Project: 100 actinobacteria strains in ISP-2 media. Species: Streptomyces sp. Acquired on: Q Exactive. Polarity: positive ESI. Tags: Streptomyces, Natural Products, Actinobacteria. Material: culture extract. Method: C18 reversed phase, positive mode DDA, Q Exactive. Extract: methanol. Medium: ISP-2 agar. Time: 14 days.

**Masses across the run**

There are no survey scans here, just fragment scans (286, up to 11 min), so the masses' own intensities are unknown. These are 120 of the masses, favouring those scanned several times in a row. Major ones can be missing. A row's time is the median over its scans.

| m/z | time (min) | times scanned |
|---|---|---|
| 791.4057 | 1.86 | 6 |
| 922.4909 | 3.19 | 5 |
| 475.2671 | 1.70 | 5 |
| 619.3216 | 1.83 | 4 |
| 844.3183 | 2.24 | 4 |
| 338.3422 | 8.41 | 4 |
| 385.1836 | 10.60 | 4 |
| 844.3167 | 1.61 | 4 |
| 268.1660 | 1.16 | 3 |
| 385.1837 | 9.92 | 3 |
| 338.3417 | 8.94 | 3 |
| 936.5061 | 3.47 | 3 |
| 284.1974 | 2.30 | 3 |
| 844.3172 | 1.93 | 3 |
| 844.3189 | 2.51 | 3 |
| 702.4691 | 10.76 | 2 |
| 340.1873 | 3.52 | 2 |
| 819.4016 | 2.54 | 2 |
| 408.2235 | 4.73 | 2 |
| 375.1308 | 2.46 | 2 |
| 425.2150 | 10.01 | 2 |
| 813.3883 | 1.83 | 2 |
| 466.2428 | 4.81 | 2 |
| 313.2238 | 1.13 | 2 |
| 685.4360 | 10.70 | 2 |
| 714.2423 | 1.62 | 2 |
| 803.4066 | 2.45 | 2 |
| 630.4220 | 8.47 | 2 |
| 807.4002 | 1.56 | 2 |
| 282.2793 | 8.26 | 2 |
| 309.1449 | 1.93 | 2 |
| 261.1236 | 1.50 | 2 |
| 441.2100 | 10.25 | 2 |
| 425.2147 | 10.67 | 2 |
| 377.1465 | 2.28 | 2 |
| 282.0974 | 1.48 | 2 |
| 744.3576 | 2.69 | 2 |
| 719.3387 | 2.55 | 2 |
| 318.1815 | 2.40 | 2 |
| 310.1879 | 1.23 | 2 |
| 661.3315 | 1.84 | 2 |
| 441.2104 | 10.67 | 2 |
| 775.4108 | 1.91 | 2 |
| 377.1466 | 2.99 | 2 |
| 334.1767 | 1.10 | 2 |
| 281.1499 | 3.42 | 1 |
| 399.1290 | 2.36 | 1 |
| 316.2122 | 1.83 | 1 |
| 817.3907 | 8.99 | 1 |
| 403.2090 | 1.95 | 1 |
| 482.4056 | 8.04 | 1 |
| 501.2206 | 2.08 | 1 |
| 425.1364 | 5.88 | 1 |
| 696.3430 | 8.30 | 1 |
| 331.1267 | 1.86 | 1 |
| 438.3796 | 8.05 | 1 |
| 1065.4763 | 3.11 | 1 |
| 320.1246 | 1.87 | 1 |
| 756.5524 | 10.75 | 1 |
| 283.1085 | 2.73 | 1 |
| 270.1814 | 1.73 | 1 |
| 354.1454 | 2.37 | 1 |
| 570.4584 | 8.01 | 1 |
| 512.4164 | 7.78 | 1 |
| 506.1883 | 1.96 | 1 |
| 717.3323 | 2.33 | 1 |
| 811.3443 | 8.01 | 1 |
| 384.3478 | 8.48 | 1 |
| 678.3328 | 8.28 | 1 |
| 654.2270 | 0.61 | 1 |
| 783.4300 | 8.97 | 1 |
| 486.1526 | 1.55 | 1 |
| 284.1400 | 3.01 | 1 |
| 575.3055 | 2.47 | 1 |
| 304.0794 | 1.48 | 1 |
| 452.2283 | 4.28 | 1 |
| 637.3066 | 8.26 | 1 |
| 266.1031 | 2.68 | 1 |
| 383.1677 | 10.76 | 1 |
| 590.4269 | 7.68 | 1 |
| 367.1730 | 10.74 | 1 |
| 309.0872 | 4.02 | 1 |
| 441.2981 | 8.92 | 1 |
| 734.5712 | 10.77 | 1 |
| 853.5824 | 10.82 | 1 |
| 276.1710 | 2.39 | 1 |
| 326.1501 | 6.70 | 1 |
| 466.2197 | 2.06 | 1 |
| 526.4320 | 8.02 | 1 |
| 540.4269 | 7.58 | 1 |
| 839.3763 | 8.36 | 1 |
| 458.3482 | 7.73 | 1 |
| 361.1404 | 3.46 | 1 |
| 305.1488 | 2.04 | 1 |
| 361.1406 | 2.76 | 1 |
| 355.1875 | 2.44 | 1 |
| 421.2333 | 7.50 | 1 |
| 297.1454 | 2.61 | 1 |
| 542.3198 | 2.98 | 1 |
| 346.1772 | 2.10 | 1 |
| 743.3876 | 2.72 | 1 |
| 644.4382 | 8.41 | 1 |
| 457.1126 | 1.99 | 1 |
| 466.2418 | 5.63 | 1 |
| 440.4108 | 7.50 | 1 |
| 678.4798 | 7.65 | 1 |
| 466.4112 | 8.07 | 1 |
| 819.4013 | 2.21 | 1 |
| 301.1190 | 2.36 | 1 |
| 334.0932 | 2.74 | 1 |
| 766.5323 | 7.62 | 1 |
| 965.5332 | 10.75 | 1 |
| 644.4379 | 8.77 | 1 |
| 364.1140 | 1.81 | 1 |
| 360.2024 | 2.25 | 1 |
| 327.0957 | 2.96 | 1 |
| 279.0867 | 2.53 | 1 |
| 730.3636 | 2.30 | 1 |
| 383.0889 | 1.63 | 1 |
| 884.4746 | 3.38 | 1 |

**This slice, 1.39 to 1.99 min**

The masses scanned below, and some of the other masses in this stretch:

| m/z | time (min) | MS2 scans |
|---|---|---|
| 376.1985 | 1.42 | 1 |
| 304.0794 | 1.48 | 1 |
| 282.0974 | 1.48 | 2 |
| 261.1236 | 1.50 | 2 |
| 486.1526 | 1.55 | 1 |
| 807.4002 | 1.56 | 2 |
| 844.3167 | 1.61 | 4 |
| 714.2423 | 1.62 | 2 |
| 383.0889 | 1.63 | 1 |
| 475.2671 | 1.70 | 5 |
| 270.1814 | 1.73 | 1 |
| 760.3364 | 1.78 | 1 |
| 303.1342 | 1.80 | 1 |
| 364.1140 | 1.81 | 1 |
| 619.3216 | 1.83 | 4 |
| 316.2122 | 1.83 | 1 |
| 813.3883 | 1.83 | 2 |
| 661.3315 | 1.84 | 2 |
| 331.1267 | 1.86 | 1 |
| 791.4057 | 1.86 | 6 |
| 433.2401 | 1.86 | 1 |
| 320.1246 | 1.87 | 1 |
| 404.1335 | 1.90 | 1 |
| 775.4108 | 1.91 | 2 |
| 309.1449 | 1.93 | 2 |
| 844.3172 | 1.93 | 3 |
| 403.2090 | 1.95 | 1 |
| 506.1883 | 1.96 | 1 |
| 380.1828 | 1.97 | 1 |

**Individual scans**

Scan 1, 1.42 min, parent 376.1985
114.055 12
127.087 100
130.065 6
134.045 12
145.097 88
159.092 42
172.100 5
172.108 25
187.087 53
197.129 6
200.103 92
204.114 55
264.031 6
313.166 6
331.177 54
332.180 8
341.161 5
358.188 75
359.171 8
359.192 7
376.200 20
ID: Likely formula C18H25N5O4 ([M+H]+, ion C18H26N5O4+).
Candidates for C18H25N5O4 [M+H]+, with the chance of each: CC(C)(NC(=O)C(N)CO)C(=O)NC(Cc1c[nH]c2ccccc12)C(N)=O (in silico): 0.05; CC(N)C(=O)NC(C(=O)NC(Cc1c[nH]c2ccccc12)C(N)=O)C(C)O (in silico): 0.05; other: 0.90
Assigned peaks: 376.200 C18H26N5O4+ (precursor); 359.171 C18H23N4O4+; 358.188 C18H24N5O3+; 341.161 C18H21N4O3+; 331.177 C17H23N4O3+; 313.166 C17H21N4O2+; 204.114 C11H14N3O+; 200.103 C8H14N3O3+; 197.129 C10H17N2O2+; 187.087 C11H11N2O+; 172.108 C7H14N3O2+; 159.092 C10H11N2+; 145.097 C6H13N2O2+; 134.045 C4H8NO4+; 130.065 C9H8N+; 127.087 C6H11N2O+; 114.055 C5H8NO2+

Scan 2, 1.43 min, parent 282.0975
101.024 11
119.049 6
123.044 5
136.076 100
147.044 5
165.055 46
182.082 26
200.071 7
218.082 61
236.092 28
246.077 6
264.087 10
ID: [M+H]+ of C13H15NO6, probably O=C(O)CCC(=O)NC(Cc1ccc(O)cc1)C(=O)O. Likely class: Carboxylic acids and derivatives.
Candidates for C13H15NO6 [M+H]+, with the chance of each: O=C(O)CCC(=O)NC(Cc1ccc(O)cc1)C(=O)O: 0.74; other: 0.26
Assigned peaks: 264.087 C13H14NO5+; 246.077 C13H12NO4+; 236.092 C12H14NO4+; 218.082 C12H12NO3+; 200.071 C12H10NO2+; 182.082 C9H12NO3+ (*NC(Cc1ccc(O)cc1)C(=O)O); 165.055 C9H9O3+ (*C(Cc1ccc(O)cc1)C(=O)O); 147.044 C9H7O2+; 136.076 C8H10NO+ tyrosine immonium; 123.044 C7H7O2+; 119.049 C8H7O+; 101.024 C4H5O3+ (*C(=O)CCC(=O)O)

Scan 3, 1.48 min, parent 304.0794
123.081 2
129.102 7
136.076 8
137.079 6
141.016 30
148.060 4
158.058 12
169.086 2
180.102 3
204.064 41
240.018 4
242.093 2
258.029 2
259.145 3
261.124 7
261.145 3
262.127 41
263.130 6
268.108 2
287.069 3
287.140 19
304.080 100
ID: Elutes with scan 2, and together they fit one molecule, C13H15NO6, as [M+H]+ there and [M+Na]+ here. So this ion is probably C13H15NNaO6+.
Assigned peaks: 304.080 C13H15NNaO6+ (precursor); 204.064 C9H11NNaO3+; 180.102 C10H14NO2+; 169.086 C9H13O3+; 158.058 C8H9NNaO+; 148.060 C5H10NO4+; 141.016 C4H6NaO4+; 136.076 C8H10NO+; 123.081 C8H11O+

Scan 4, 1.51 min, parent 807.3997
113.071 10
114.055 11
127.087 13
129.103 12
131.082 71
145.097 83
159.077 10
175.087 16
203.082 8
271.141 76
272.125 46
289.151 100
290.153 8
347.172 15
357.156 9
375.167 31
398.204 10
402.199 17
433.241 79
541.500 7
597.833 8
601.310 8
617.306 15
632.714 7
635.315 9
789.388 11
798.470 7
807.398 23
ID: Neutral losses: H2O to 789.388. Low-mass fragments fit 131.082 C5H11N2O2+, 129.103 C6H13N2O+, 127.087 C6H11N2O+, 114.055 C5H8NO2+, 113.071 C5H9N2O+. Formula: undetermined. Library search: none.

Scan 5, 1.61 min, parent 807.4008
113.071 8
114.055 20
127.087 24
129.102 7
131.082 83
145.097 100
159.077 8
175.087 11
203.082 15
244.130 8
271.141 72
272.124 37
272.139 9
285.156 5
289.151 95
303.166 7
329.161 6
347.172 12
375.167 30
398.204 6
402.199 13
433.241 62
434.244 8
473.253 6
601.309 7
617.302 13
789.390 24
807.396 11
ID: Neutral losses: H2O to 789.390. Low-mass fragments fit 145.097 C6H13N2O2+, 131.082 C5H11N2O2+, 127.087 C6H11N2O+, 114.055 C5H8NO2+, 113.071 C5H9N2O+. Formula: undetermined. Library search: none.

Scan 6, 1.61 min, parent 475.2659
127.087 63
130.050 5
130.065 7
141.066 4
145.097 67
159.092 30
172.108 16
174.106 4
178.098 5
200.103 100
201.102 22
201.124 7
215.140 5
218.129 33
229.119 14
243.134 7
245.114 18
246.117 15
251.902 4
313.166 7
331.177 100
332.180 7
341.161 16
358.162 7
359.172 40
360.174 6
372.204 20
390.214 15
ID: Tentative composition C23H35N6O5+.
Assigned peaks: 390.214 C19H28N5O4+; 372.204 C19H26N5O3+; 359.172 C18H23N4O4+; 341.161 C18H21N4O3+; 331.177 C17H23N4O3+; 313.166 C17H21N4O2+; 243.134 C11H19N2O4+; 218.129 C12H16N3O+; 215.140 C10H19N2O3+; 201.124 C9H17N2O3+; 201.102 C12H13N2O+; 200.103 C8H14N3O3+; 178.098 C9H12N3O+; 172.108 C7H14N3O2+; 159.092 C10H11N2+; 145.097 C6H13N2O2+; 141.066 C6H9N2O2+; 130.065 C9H8N+; 130.050 C5H8NO3+; 127.087 C6H11N2O+

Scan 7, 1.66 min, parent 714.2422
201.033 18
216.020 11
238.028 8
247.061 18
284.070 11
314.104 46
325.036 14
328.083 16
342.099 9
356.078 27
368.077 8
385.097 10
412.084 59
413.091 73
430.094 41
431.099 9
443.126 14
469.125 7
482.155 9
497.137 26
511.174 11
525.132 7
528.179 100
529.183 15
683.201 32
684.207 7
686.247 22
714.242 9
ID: Neutral losses: CO to 686.247, CH5N to 683.201. Formula: undetermined. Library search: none.

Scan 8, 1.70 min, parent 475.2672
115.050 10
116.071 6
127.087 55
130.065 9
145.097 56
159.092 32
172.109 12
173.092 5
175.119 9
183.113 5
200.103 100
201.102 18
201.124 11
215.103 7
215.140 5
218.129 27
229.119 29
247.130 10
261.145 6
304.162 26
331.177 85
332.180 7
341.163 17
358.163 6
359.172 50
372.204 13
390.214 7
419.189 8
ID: Tentative composition C23H35N6O5+.
Assigned peaks: 390.214 C19H28N5O4+; 372.204 C19H26N5O3+; 359.172 C18H23N4O4+; 331.177 C17H23N4O3+; 304.162 C11H22N5O5+; 218.129 C12H16N3O+; 215.140 C10H19N2O3+; 201.124 C9H17N2O3+; 201.102 C12H13N2O+; 200.103 C8H14N3O3+; 183.113 C9H15N2O2+; 175.119 C6H15N4O2+; 173.092 C7H13N2O3+; 172.109 C7H14N3O2+; 159.092 C10H11N2+; 145.097 C6H13N2O2+; 130.065 C9H8N+; 127.087 C6H11N2O+; 116.071 C5H10NO2+; 115.050 C4H7N2O2+

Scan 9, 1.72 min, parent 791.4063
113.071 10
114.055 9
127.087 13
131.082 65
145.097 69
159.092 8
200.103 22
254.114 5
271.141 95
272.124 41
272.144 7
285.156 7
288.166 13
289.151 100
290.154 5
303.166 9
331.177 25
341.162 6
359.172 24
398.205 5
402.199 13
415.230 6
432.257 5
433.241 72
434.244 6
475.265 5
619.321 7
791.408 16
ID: Likely formula C35H54N10O11 ([M+H]+, ion C35H55N10O11+).
Assigned peaks: 791.408 C35H55N10O11+ (precursor); 288.166 C11H22N5O4+; 200.103 C8H14N3O3+; 159.092 C10H11N2+; 145.097 C6H13N2O2+; 131.082 C5H11N2O2+; 127.087 C6H11N2O+; 114.055 C5H8NO2+; 113.071 C5H9N2O+

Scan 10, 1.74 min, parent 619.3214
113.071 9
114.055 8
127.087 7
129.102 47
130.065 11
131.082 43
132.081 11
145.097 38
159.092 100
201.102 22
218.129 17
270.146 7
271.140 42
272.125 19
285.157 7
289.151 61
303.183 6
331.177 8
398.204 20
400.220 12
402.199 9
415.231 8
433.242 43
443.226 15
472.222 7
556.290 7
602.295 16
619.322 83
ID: Neutral losses: NH3 to 602.295. Low-mass fragments fit 159.092 C10H11N2+, 145.097 C6H13N2O2+, 132.081 C9H10N+, 131.082 C5H11N2O2+, 130.065 C9H8N+, 129.102 C6H13N2O+, 127.087 C6H11N2O+, 114.055 C5H8NO2+, 113.071 C5H9N2O+. Often a marker: 159.092 (tryptophan immonium); isomers are possible. Candidate ion formulas, none certain: C32H47N2O10+ 0.20; C27H47N4O12+ 0.10. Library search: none.

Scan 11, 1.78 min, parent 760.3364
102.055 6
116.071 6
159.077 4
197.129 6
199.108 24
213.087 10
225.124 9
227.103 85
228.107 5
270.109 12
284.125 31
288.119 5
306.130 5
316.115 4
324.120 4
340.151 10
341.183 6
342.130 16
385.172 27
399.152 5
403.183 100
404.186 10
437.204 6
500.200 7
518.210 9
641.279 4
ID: Low-mass fragments fit 116.071 C5H10NO2+, 102.055 C4H8NO2+. Formula: undetermined. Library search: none.

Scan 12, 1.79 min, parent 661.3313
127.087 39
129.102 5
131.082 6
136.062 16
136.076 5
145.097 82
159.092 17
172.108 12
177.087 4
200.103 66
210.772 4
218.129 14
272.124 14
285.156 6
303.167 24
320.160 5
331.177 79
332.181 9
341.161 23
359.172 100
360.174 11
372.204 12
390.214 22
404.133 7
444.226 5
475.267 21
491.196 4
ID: Low-mass fragments fit 159.092 C10H11N2+, 145.097 C6H13N2O2+, 131.082 C5H11N2O2+, 129.102 C6H13N2O+, 127.087 C6H11N2O+. Often a marker: 159.092 (tryptophan immonium); isomers are possible. Formula: undetermined. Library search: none.

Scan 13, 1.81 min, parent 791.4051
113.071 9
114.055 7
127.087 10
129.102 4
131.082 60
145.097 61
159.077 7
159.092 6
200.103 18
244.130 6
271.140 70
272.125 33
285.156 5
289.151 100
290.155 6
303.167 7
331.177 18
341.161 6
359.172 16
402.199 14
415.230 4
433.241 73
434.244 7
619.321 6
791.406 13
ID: Likely formula C35H54N10O11 ([M+H]+, ion C35H55N10O11+).
Assigned peaks: 791.406 C35H55N10O11+ (precursor); 200.103 C8H14N3O3+; 159.092 C10H11N2+; 159.077 C6H11N2O3+; 145.097 C6H13N2O2+; 131.082 C5H11N2O2+; 129.102 C6H13N2O+; 127.087 C6H11N2O+; 114.055 C5H8NO2+; 113.071 C5H9N2O+

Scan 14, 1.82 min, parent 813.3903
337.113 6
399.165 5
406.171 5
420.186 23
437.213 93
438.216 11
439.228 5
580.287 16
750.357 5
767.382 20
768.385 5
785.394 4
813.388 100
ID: Comes out with scan 9, and together they fit one molecule, C35H54N10O11, as [M+H]+ there and [M+Na]+ here. That would make the ion C35H54N10NaO11+.
Assigned peaks: 813.388 C35H54N10NaO11+ (precursor); 785.394 C34H54N10NaO10+; 767.382 C34H52N10NaO9+; 750.357 C34H49N9NaO9+

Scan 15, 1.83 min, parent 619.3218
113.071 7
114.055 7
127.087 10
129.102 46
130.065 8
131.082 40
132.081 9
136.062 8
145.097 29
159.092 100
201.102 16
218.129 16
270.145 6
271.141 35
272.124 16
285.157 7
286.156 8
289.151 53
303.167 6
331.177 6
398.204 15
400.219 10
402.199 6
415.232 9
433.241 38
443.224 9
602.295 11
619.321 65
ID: Neutral losses: NH3 to 602.295. Low-mass fragments fit 159.092 C10H11N2+, 145.097 C6H13N2O2+, 132.081 C9H10N+, 131.082 C5H11N2O2+, 130.065 C9H8N+, 129.102 C6H13N2O+, 127.087 C6H11N2O+, 114.055 C5H8NO2+, 113.071 C5H9N2O+. Often a marker: 159.092 (tryptophan immonium); isomers are possible. Candidate ion formulas, none certain: C32H47N2O10+ 0.36. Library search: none.

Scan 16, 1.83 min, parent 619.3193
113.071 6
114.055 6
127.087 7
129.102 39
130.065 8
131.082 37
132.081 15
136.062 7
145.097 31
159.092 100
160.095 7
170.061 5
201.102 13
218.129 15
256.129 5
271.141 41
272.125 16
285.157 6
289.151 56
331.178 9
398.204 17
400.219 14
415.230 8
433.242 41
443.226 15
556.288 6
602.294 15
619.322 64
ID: Neutral losses: NH3 to 602.294. Low-mass fragments fit 159.092 C10H11N2+, 145.097 C6H13N2O2+, 132.081 C9H10N+, 131.082 C5H11N2O2+, 130.065 C9H8N+, 129.102 C6H13N2O+, 127.087 C6H11N2O+, 114.055 C5H8NO2+, 113.071 C5H9N2O+. Often a marker: 159.092 (tryptophan immonium); isomers are possible. Candidate ion formulas, none certain: C27H47N4O12+ 0.17. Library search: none.

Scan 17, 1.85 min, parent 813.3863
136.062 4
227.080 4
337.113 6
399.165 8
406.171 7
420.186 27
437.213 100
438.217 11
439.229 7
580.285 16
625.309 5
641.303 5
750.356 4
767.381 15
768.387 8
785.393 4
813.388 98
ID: Comes out with scan 9, and together they fit one molecule, C35H54N10O11, as [M+H]+ there and [M+Na]+ here. So this ion is probably C35H54N10NaO11+.
Assigned peaks: 813.388 C35H54N10NaO11+ (precursor); 785.393 C34H54N10NaO10+; 767.381 C34H52N10NaO9+; 750.356 C34H49N9NaO9+; 136.062 C5H6N5+

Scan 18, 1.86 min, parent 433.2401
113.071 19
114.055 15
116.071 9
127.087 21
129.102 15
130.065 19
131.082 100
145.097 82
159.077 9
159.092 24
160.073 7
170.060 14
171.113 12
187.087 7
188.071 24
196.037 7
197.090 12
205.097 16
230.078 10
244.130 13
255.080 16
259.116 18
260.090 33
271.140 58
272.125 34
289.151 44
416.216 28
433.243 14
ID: Low-mass fragments fit 159.092 C10H11N2+, 159.077 C6H11N2O3+, 130.065 C9H8N+, 129.102 C6H13N2O+, 127.087 C6H11N2O+, 116.071 C5H10NO2+, 114.055 C5H8NO2+, 113.071 C5H9N2O+. Often a marker: 159.092 (tryptophan immonium), 130.065 (indole methylene); isomers are possible. Candidate ion formulas, none certain: C17H33N6O7+ 0.47. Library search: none.

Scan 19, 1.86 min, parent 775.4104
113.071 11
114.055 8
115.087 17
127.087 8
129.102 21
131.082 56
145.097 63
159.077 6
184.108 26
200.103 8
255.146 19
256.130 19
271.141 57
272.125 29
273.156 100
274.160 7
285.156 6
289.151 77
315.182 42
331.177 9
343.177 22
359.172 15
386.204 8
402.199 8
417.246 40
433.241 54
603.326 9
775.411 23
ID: Low-mass fragments fit 131.082 C5H11N2O2+, 129.102 C6H13N2O+, 127.087 C6H11N2O+, 115.087 C5H11N2O+, 114.055 C5H8NO2+, 113.071 C5H9N2O+. Formula: undetermined. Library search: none.

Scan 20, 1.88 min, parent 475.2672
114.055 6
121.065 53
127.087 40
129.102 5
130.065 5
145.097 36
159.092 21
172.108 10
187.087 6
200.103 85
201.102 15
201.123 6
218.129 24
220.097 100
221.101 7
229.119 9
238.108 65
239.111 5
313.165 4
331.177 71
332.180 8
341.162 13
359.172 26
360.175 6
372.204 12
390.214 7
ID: Low-mass fragments fit 159.092 C10H11N2+, 145.097 C6H13N2O2+, 130.065 C9H8N+, 127.087 C6H11N2O+, 121.065 C8H9O+, 114.055 C5H8NO2+. Often a marker: 159.092 (tryptophan immonium); isomers are possible. Formula: undetermined. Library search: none.

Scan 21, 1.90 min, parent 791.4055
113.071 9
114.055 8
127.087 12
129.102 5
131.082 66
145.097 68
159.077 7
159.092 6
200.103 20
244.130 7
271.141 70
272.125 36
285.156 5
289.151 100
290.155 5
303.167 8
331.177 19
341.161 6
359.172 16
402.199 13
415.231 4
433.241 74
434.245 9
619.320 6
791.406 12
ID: Likely formula C35H54N10O11 ([M+H]+, ion C35H55N10O11+).
Assigned peaks: 791.406 C35H55N10O11+ (precursor); 341.161 C18H21N4O3+; 331.177 C17H23N4O3+; 200.103 C8H14N3O3+; 159.092 C10H11N2+; 159.077 C6H11N2O3+; 145.097 C6H13N2O2+; 131.082 C5H11N2O2+; 129.102 C6H13N2O+; 127.087 C6H11N2O+; 114.055 C5H8NO2+; 113.071 C5H9N2O+

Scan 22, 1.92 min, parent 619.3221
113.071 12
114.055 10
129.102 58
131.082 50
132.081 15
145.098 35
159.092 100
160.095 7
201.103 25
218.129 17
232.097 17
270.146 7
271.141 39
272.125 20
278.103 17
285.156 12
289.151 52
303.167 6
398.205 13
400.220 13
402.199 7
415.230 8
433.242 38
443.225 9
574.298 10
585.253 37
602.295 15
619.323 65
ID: Neutral losses: NH3 to 602.295. Low-mass fragments fit 159.092 C10H11N2+, 132.081 C9H10N+, 129.102 C6H13N2O+, 114.055 C5H8NO2+, 113.071 C5H9N2O+. Often a marker: 159.092 (tryptophan immonium); isomers are possible. Candidate ion formulas, none certain: C32H47N2O10+ 0.32. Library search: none.

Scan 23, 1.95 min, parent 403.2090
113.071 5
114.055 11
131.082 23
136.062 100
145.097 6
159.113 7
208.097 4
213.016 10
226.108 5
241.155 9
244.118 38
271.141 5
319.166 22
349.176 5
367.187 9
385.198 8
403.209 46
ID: Tentative composition C18H31N2O8+. A better scan would help confirm this.

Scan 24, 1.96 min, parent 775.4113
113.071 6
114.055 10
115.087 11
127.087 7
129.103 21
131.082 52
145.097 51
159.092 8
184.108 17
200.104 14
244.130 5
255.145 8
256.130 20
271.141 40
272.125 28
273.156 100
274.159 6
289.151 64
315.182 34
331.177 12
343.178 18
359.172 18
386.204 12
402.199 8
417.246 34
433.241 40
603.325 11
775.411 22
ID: Low-mass fragments fit 159.092 C10H11N2+, 131.082 C5H11N2O2+, 129.103 C6H13N2O+, 127.087 C6H11N2O+, 115.087 C5H11N2O+, 114.055 C5H8NO2+, 113.071 C5H9N2O+. Formula: undetermined. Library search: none.

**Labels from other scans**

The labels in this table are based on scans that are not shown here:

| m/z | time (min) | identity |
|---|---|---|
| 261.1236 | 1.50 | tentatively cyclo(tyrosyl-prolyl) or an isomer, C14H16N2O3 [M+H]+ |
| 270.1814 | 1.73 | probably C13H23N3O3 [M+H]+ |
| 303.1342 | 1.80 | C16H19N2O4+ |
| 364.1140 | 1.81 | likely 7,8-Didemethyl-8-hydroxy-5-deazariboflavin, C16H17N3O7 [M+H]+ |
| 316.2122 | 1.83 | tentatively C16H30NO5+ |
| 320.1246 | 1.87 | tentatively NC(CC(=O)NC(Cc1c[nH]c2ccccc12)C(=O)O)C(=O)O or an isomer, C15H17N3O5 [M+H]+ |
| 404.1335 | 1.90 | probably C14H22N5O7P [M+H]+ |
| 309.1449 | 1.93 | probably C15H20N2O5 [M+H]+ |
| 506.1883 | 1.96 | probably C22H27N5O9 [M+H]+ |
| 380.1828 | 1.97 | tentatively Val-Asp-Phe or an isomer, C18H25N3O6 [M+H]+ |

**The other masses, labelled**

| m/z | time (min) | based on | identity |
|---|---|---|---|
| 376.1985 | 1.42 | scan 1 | probably C18H25N5O4 [M+H]+ |
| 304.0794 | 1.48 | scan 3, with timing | probably [M+Na]+ of the molecule that gives 282.0974 (likely O=C(O)CCC(=O)NC(Cc1ccc(O)cc1)C(=O)O) |
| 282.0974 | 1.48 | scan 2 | likely O=C(O)CCC(=O)NC(Cc1ccc(O)cc1)C(=O)O, C13H15NO6 [M+H]+ |
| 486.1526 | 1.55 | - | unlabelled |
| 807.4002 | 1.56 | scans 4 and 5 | unlabelled |
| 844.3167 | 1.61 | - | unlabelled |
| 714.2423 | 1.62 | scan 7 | unlabelled |
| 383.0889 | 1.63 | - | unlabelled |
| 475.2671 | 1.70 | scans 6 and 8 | tentatively C23H35N6O5+ |
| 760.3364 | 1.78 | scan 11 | unlabelled |
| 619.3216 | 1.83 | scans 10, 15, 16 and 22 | unlabelled |
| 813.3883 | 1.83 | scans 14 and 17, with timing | probably [M+Na]+ of the molecule that gives 791.4057 (C35H54N10O11) |
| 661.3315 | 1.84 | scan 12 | unlabelled |
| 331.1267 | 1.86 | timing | probably [M+Na]+ of the molecule that gives 309.1449 (C15H20N2O5) |
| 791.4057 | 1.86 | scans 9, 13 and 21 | probably C35H54N10O11 [M+H]+ |
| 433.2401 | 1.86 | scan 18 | unlabelled |
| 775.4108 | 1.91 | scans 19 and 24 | unlabelled |
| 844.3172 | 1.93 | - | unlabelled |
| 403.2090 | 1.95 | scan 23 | tentatively C18H31N2O8+ |

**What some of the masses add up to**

- At 1.48 min, 2 masses probably come from one molecule, likely O=C(O)CCC(=O)NC(Cc1ccc(O)cc1)C(=O)O (C13H15NO6): 282.0974 [M+H]+ and 304.0794 [M+Na]+.
- At 1.86 min, 2 masses probably come from one molecule, C35H54N10O11: 791.4057 [M+H]+ and 813.3883 [M+Na]+.
- At 1.93 min, 2 masses probably come from one molecule, C15H20N2O5: 309.1449 [M+H]+ and 331.1267 [M+Na]+.